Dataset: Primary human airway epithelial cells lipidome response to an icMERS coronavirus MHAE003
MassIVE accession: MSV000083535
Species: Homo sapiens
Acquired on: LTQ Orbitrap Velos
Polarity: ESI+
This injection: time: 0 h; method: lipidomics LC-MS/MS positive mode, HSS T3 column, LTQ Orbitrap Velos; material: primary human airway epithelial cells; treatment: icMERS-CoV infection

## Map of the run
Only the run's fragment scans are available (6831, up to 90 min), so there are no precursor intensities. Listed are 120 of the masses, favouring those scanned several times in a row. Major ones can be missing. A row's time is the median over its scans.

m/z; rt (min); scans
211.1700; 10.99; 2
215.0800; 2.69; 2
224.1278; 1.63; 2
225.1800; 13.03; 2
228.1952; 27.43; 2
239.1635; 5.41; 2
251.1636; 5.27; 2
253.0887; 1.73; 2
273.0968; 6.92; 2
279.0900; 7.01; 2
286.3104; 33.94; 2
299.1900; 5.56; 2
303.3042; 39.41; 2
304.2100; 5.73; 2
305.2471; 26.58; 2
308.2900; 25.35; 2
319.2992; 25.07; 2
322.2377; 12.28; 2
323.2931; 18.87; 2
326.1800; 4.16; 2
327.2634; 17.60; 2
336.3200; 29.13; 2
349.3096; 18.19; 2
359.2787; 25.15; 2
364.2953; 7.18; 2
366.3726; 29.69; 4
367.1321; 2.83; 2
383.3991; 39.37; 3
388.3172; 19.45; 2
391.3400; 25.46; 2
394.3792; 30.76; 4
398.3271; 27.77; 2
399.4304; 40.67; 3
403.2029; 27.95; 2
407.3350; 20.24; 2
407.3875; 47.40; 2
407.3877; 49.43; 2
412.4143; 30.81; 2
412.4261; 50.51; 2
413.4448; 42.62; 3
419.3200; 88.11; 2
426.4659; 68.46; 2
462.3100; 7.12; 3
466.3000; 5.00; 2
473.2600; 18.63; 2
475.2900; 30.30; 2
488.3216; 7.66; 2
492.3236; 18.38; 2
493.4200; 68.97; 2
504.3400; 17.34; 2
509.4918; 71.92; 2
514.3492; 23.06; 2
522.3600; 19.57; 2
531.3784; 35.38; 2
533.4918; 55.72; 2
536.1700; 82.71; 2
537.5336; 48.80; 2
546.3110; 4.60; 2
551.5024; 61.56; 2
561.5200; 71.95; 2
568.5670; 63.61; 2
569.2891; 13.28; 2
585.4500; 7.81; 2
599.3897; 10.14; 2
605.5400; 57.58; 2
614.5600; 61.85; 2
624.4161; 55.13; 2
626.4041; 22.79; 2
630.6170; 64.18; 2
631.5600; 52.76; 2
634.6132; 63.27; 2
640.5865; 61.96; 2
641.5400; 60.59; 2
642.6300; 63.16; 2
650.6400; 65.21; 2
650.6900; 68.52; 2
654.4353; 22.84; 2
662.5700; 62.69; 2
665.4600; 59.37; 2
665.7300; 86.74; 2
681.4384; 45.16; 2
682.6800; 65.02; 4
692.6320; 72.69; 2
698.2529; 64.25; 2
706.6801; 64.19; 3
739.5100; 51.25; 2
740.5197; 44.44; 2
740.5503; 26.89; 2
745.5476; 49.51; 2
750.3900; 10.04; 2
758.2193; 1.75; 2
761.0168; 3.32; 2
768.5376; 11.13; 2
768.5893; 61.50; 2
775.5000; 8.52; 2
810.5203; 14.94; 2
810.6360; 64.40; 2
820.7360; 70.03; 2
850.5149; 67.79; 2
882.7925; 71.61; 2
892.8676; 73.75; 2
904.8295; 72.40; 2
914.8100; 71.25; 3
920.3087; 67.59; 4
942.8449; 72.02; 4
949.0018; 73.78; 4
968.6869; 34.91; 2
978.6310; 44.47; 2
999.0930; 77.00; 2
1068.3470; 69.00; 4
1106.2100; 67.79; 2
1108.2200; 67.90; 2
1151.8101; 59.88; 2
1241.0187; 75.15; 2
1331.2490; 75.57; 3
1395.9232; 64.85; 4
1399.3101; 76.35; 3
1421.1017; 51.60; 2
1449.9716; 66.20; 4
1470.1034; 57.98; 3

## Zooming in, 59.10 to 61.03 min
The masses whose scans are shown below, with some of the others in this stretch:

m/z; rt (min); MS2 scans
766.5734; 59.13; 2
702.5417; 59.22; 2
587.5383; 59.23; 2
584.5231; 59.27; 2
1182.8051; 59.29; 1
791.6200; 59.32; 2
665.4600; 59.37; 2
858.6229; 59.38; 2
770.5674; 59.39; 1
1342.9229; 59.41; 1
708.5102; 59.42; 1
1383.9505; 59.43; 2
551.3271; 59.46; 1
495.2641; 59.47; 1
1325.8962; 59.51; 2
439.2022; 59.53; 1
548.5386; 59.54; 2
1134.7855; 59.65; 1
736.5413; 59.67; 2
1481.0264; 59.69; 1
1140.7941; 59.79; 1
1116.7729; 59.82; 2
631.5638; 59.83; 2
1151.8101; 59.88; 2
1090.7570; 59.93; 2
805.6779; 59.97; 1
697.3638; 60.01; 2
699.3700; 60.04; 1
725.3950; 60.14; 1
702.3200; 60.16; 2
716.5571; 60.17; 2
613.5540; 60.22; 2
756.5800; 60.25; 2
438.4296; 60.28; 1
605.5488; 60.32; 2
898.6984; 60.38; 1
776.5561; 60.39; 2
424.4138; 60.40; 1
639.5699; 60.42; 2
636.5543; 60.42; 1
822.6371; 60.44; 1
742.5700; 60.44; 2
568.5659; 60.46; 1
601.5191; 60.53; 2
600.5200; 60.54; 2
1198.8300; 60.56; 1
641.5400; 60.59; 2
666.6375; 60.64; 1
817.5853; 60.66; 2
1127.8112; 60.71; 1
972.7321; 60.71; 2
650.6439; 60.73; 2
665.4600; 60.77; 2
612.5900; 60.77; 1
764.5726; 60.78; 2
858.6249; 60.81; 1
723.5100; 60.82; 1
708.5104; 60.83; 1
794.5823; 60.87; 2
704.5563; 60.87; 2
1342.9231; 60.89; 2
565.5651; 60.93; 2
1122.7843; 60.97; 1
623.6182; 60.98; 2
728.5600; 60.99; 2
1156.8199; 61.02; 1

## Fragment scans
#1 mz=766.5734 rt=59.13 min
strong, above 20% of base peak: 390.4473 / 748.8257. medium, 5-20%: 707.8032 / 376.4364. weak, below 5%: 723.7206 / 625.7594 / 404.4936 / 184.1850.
Tentative composition C44H81NO7P+. Some main peaks are unassigned, so the spectrum may be mixed.

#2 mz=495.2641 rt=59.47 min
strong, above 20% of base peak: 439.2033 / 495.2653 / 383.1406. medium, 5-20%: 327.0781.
The ion is C30H40O4P+. Confidence 1.00. Likely class: Organic phosphoric acids and derivatives. May be an in-source fragment.
Peak assignments:
  m/z 327.0781 C18H16O4P+
  m/z 383.1406 C22H24O4P+
  m/z 439.2033 C26H32O4P+
  m/z 495.2653 C30H40O4P+ precursor

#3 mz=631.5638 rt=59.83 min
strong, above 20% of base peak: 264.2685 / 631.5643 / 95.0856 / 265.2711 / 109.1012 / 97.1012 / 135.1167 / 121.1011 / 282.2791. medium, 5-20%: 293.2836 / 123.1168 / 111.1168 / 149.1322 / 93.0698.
Reads as inorganic or metal-containing ion. This scan alone may not settle the call. Confidence 0.78.

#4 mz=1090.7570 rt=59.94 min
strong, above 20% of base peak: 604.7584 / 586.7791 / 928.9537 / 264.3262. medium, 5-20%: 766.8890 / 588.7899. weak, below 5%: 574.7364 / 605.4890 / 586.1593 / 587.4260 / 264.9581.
The ion is C58H108NO17+. This scan alone may not settle the call. Some main peaks are unassigned, so the spectrum may be mixed.

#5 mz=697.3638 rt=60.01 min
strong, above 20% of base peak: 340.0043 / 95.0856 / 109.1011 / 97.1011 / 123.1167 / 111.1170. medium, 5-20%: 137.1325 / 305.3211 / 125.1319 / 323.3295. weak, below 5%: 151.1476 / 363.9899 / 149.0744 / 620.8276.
Small ions: 137.1325 C10H17+, 125.1319 C9H17+, 123.1167 C9H15+, 111.1170 C8H15+, 109.1011 C8H13+, 97.1011 C7H13+, 95.0856 C7H11+.

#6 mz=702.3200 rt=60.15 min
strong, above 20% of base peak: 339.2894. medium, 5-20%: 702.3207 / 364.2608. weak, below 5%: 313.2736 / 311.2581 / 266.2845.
Ranked ion formulas (unconfirmed): C31H54NNaO13P+, score 0.16; C47H44NO5+, score 0.08.

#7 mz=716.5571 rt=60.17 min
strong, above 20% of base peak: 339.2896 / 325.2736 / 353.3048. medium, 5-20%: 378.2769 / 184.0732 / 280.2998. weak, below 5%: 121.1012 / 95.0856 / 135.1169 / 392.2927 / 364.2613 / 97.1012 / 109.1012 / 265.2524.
Likely formula C40H78NO7P ([M+H]+, ion C40H79NO7P+). Confidence 0.99. Likely class: Glycerophospholipids.
Peak assignments:
  m/z 95.0856 C7H11+
  m/z 121.1012 C9H13+
  m/z 135.1169 C10H15+
  m/z 184.0732 C5H15NO4P+
  m/z 280.2998 C19H38N+
  m/z 325.2736 C20H37O3+
  m/z 339.2896 C21H39O3+
  m/z 353.3048 C22H41O3+
  m/z 364.2613 C18H39NO4P+
  m/z 378.2769 C19H41NO4P+
  m/z 392.2927 C20H43NO4P+

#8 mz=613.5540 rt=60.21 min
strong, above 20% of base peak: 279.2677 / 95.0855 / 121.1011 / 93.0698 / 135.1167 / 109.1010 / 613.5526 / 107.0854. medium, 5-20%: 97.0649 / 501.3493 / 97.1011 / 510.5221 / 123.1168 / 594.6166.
Tentative composition C41H73O3+. Another ion of the same compound would help confirm this. Confidence 0.69.
Peak assignments:
  m/z 93.0698 C7H9+
  m/z 95.0855 C7H11+
  m/z 97.0649 C6H9O+
  m/z 97.1011 C7H13+
  m/z 107.0854 C8H11+
  m/z 109.1010 C8H13+
  m/z 121.1011 C9H13+
  m/z 123.1168 C9H15+
  m/z 135.1167 C10H15+
  m/z 279.2677 C19H35O+
  m/z 613.5526 C41H73O3+ precursor

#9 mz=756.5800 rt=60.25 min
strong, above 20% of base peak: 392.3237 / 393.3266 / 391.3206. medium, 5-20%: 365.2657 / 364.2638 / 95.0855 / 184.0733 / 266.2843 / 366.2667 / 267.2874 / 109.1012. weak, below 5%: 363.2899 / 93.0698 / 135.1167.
Small ions: 109.1012 C8H13+, 95.0855 C7H11+.

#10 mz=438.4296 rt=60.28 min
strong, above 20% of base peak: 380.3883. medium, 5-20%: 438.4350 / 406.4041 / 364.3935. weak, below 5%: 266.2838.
The ion is C28H56NO2+. Confidence 0.95.
Peak assignments:
  m/z 364.3935 C25H50N+
  m/z 380.3883 C25H50NO+
  m/z 406.4041 C27H52NO+
  m/z 438.4350 C28H56NO2+ precursor

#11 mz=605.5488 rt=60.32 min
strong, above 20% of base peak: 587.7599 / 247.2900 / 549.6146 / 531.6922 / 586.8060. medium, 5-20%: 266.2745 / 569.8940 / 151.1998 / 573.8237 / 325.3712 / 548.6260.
Tentative composition C39H73O4+. This scan alone may not settle the call.

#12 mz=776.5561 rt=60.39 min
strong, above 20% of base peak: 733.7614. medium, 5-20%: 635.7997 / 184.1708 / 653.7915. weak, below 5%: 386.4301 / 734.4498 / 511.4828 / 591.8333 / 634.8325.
Tentative composition C45H79NO7P+. Some main peaks are unassigned, so the spectrum may be mixed.

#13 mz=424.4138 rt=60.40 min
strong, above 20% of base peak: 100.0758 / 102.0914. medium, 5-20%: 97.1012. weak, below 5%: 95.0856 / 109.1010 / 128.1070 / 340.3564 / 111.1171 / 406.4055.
Likely formula C27H53NO2 ([M+H]+, ion C27H54NO2+). Confidence 0.76.
Peak assignments:
  m/z 97.1012 C7H13+
  m/z 100.0758 C5H10NO+
  m/z 102.0914 C5H12NO+

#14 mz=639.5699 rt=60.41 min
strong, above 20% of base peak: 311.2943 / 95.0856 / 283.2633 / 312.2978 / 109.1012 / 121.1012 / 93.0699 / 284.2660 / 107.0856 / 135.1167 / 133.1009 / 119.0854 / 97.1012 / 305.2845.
Reads as inorganic or metal-containing ion. This scan alone may not settle the call. Confidence 0.78.

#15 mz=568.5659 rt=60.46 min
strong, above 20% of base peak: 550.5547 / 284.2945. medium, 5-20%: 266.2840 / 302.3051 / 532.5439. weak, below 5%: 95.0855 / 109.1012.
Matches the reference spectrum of Cer 36:0;O2: C36H73NO3, ion [M+H]+. Sum composition; the individual chains are not resolved. (ceramide).
Peak assignments:
  m/z 95.0855 C7H11+
  m/z 109.1012 C8H13+
  m/z 266.2840 C18H36N+
  m/z 284.2945 C18H38NO+
  m/z 302.3051 C18H40NO2+
  m/z 532.5439 C36H70NO+
  m/z 550.5547 C36H72NO2+

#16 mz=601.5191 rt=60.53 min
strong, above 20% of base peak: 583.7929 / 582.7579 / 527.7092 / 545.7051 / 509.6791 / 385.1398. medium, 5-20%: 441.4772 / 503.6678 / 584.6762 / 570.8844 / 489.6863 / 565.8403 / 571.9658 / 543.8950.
Reads as inorganic or metal-containing ion. Confidence 0.65.

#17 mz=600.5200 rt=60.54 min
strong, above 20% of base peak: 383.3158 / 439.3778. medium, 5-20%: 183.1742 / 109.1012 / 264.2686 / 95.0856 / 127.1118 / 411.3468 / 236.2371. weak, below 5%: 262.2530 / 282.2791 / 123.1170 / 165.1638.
triacylglycerol; TG 32:0; C35H66O6; [M+NH4]+.
Peak assignments:
  m/z 95.0856 C7H11+
  m/z 109.1012 C8H13+
  m/z 127.1118 C8H15O+
  m/z 183.1742 C12H23O+
  m/z 236.2371 C16H30N+
  m/z 262.2530 C18H32N+
  m/z 264.2686 C18H34N+
  m/z 383.3158 C23H43O4+
  m/z 411.3468 C25H47O4+
  m/z 439.3778 C27H51O4+

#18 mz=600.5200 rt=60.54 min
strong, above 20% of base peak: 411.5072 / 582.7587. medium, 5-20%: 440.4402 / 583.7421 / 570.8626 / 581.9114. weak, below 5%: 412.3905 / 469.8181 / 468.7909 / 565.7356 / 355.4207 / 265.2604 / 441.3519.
Reads as inorganic or metal-containing ion. Confidence 0.65.

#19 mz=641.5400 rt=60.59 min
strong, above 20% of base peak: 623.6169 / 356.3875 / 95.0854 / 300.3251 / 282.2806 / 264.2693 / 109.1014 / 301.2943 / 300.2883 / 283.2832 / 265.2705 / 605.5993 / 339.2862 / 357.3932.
Reads as inorganic or metal-containing ion. This scan alone may not settle the call. Confidence 0.78.

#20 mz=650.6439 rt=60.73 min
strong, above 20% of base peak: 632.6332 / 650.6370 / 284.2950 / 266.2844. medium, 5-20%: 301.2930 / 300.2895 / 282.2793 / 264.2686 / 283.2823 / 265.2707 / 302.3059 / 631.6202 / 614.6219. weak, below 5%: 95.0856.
[M+H]+ of C42H83NO3. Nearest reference: Cer 18:1;O2/24:0; the fit is partial. Double-bond positions are not determined. (ceramide).
Peak assignments:
  m/z 95.0856 C7H11+
  m/z 266.2844 C18H36N+
  m/z 282.2793 C18H36NO+
  m/z 284.2950 C18H38NO+
  m/z 302.3059 C18H40NO2+
  m/z 614.6219 C42H80NO+
  m/z 632.6332 C42H82NO2+
  m/z 650.6370 C42H84NO3+ precursor

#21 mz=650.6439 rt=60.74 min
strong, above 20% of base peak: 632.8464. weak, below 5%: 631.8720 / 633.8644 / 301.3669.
Tentative composition C42H84NO3+. Some main peaks are unassigned, so the spectrum may be mixed.

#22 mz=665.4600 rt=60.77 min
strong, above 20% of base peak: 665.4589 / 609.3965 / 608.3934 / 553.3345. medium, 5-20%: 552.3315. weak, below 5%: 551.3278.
Losses from the precursor: C4H8 to 609.3965. Ranked ion formulas (unconfirmed): C38H65O9+, score 0.49.

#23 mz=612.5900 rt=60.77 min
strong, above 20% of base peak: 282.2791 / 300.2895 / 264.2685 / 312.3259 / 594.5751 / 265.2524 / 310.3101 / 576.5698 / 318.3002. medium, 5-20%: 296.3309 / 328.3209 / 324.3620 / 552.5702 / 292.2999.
The ion is C38H78NO4+. Confidence 1.00. Likely class: Sphingolipids.
Peak assignments:
  m/z 264.2685 C18H34N+
  m/z 265.2524 C18H33O+
  m/z 282.2791 C18H36NO+
  m/z 292.2999 C20H38N+
  m/z 296.3309 C20H42N+
  m/z 300.2895 C18H38NO2+
  m/z 310.3101 C20H40NO+
  m/z 312.3259 C20H42NO+
  m/z 318.3002 C18H40NO3+
  m/z 324.3620 C22H46N+
  m/z 328.3209 C20H42NO2+
  m/z 552.5702 C36H74NO2+
  m/z 576.5698 C38H74NO2+

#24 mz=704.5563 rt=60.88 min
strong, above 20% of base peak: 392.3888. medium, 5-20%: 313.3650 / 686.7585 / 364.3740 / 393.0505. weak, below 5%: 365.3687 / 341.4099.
[M+H]+ of PE O-34:1, C39H78NO7P. This scan alone may not settle the call. Confidence 0.93.
Peak assignments:
  m/z 392.3888 C26H50NO+

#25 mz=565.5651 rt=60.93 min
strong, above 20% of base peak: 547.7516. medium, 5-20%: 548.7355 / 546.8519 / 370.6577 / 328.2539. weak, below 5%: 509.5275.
Reads as inorganic or metal-containing ion. Confidence 0.65.

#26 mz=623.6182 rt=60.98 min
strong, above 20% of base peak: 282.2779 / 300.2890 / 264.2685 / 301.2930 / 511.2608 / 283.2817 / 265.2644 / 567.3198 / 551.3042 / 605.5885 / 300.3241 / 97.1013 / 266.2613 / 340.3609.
Small ions: 97.1013 C7H13+.

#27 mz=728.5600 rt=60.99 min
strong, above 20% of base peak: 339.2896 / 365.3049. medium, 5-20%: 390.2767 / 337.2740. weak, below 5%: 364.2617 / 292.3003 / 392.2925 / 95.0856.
Tentative composition C41H79NO7P+. Confidence 0.64. Likely class: Glycerophospholipids.
Peak assignments:
  m/z 337.2740 C21H37O3+
  m/z 339.2896 C21H39O3+
  m/z 365.3049 C23H41O3+
  m/z 390.2767 C20H41NO4P+

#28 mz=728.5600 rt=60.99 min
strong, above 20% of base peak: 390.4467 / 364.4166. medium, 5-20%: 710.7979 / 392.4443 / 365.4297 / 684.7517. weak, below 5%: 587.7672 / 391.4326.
The ion is C41H79NO7P+. This scan alone may not settle the call. Some main peaks are unassigned, so the spectrum may be mixed.

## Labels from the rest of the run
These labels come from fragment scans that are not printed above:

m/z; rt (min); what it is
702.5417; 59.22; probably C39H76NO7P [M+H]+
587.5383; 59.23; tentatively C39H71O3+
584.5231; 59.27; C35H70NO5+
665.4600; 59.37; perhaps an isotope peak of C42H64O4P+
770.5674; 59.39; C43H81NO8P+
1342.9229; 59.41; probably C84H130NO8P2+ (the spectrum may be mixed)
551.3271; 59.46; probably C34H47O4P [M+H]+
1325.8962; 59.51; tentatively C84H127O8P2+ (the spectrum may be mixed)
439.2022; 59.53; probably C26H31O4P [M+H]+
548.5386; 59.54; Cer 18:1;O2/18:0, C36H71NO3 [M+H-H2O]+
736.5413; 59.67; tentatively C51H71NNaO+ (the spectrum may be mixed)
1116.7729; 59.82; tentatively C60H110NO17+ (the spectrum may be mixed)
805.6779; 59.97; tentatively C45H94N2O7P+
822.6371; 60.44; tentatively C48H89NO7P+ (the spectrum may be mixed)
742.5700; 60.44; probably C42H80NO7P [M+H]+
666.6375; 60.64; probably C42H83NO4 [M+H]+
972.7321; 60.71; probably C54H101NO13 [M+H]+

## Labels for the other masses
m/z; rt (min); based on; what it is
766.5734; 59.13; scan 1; tentatively C44H81NO7P+ (the spectrum may be mixed)
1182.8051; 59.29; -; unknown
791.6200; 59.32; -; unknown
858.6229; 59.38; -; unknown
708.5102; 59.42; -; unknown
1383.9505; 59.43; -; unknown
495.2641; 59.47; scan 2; C30H40O4P+
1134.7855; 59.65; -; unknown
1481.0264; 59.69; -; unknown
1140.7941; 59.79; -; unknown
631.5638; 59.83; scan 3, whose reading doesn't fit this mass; unknown
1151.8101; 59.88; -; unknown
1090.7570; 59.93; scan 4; probably C58H108NO17+ (the spectrum may be mixed)
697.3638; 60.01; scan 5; unknown
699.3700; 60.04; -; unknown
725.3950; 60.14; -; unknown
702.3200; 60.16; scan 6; unknown
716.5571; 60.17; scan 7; probably C40H78NO7P [M+H]+
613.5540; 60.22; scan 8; tentatively C41H73O3+
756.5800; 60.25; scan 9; unknown
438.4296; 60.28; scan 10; C28H56NO2+
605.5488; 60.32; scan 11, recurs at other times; tentatively C39H73O4+ (perhaps background, or a peak's tail)
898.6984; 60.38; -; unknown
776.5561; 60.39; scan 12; tentatively C45H79NO7P+ (the spectrum may be mixed)
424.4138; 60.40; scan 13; probably C27H53NO2 [M+H]+
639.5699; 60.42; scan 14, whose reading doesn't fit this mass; unknown
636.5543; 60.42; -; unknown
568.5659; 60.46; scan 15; putatively Cer 36:0;O2, C36H73NO3 [M+H]+
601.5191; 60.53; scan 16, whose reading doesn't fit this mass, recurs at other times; unknown (perhaps background, or a peak's tail)
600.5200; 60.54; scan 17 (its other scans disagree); TG 32:0, C35H66O6 [M+NH4]+
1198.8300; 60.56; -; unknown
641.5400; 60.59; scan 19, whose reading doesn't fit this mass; unknown
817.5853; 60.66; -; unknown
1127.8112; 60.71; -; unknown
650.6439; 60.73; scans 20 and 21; tentatively Cer 18:1;O2/24:0 or an isomer, C42H83NO3 [M+H]+
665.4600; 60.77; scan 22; unknown
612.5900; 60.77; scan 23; C38H78NO4+
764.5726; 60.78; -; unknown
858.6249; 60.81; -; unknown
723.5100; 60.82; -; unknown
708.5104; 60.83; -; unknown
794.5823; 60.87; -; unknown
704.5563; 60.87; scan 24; likely PE O-34:1, C39H78NO7P [M+H]+
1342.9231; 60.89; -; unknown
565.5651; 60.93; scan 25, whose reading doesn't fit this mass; unknown
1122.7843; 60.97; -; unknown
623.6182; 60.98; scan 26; unknown
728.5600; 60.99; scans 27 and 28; tentatively C41H79NO7P+
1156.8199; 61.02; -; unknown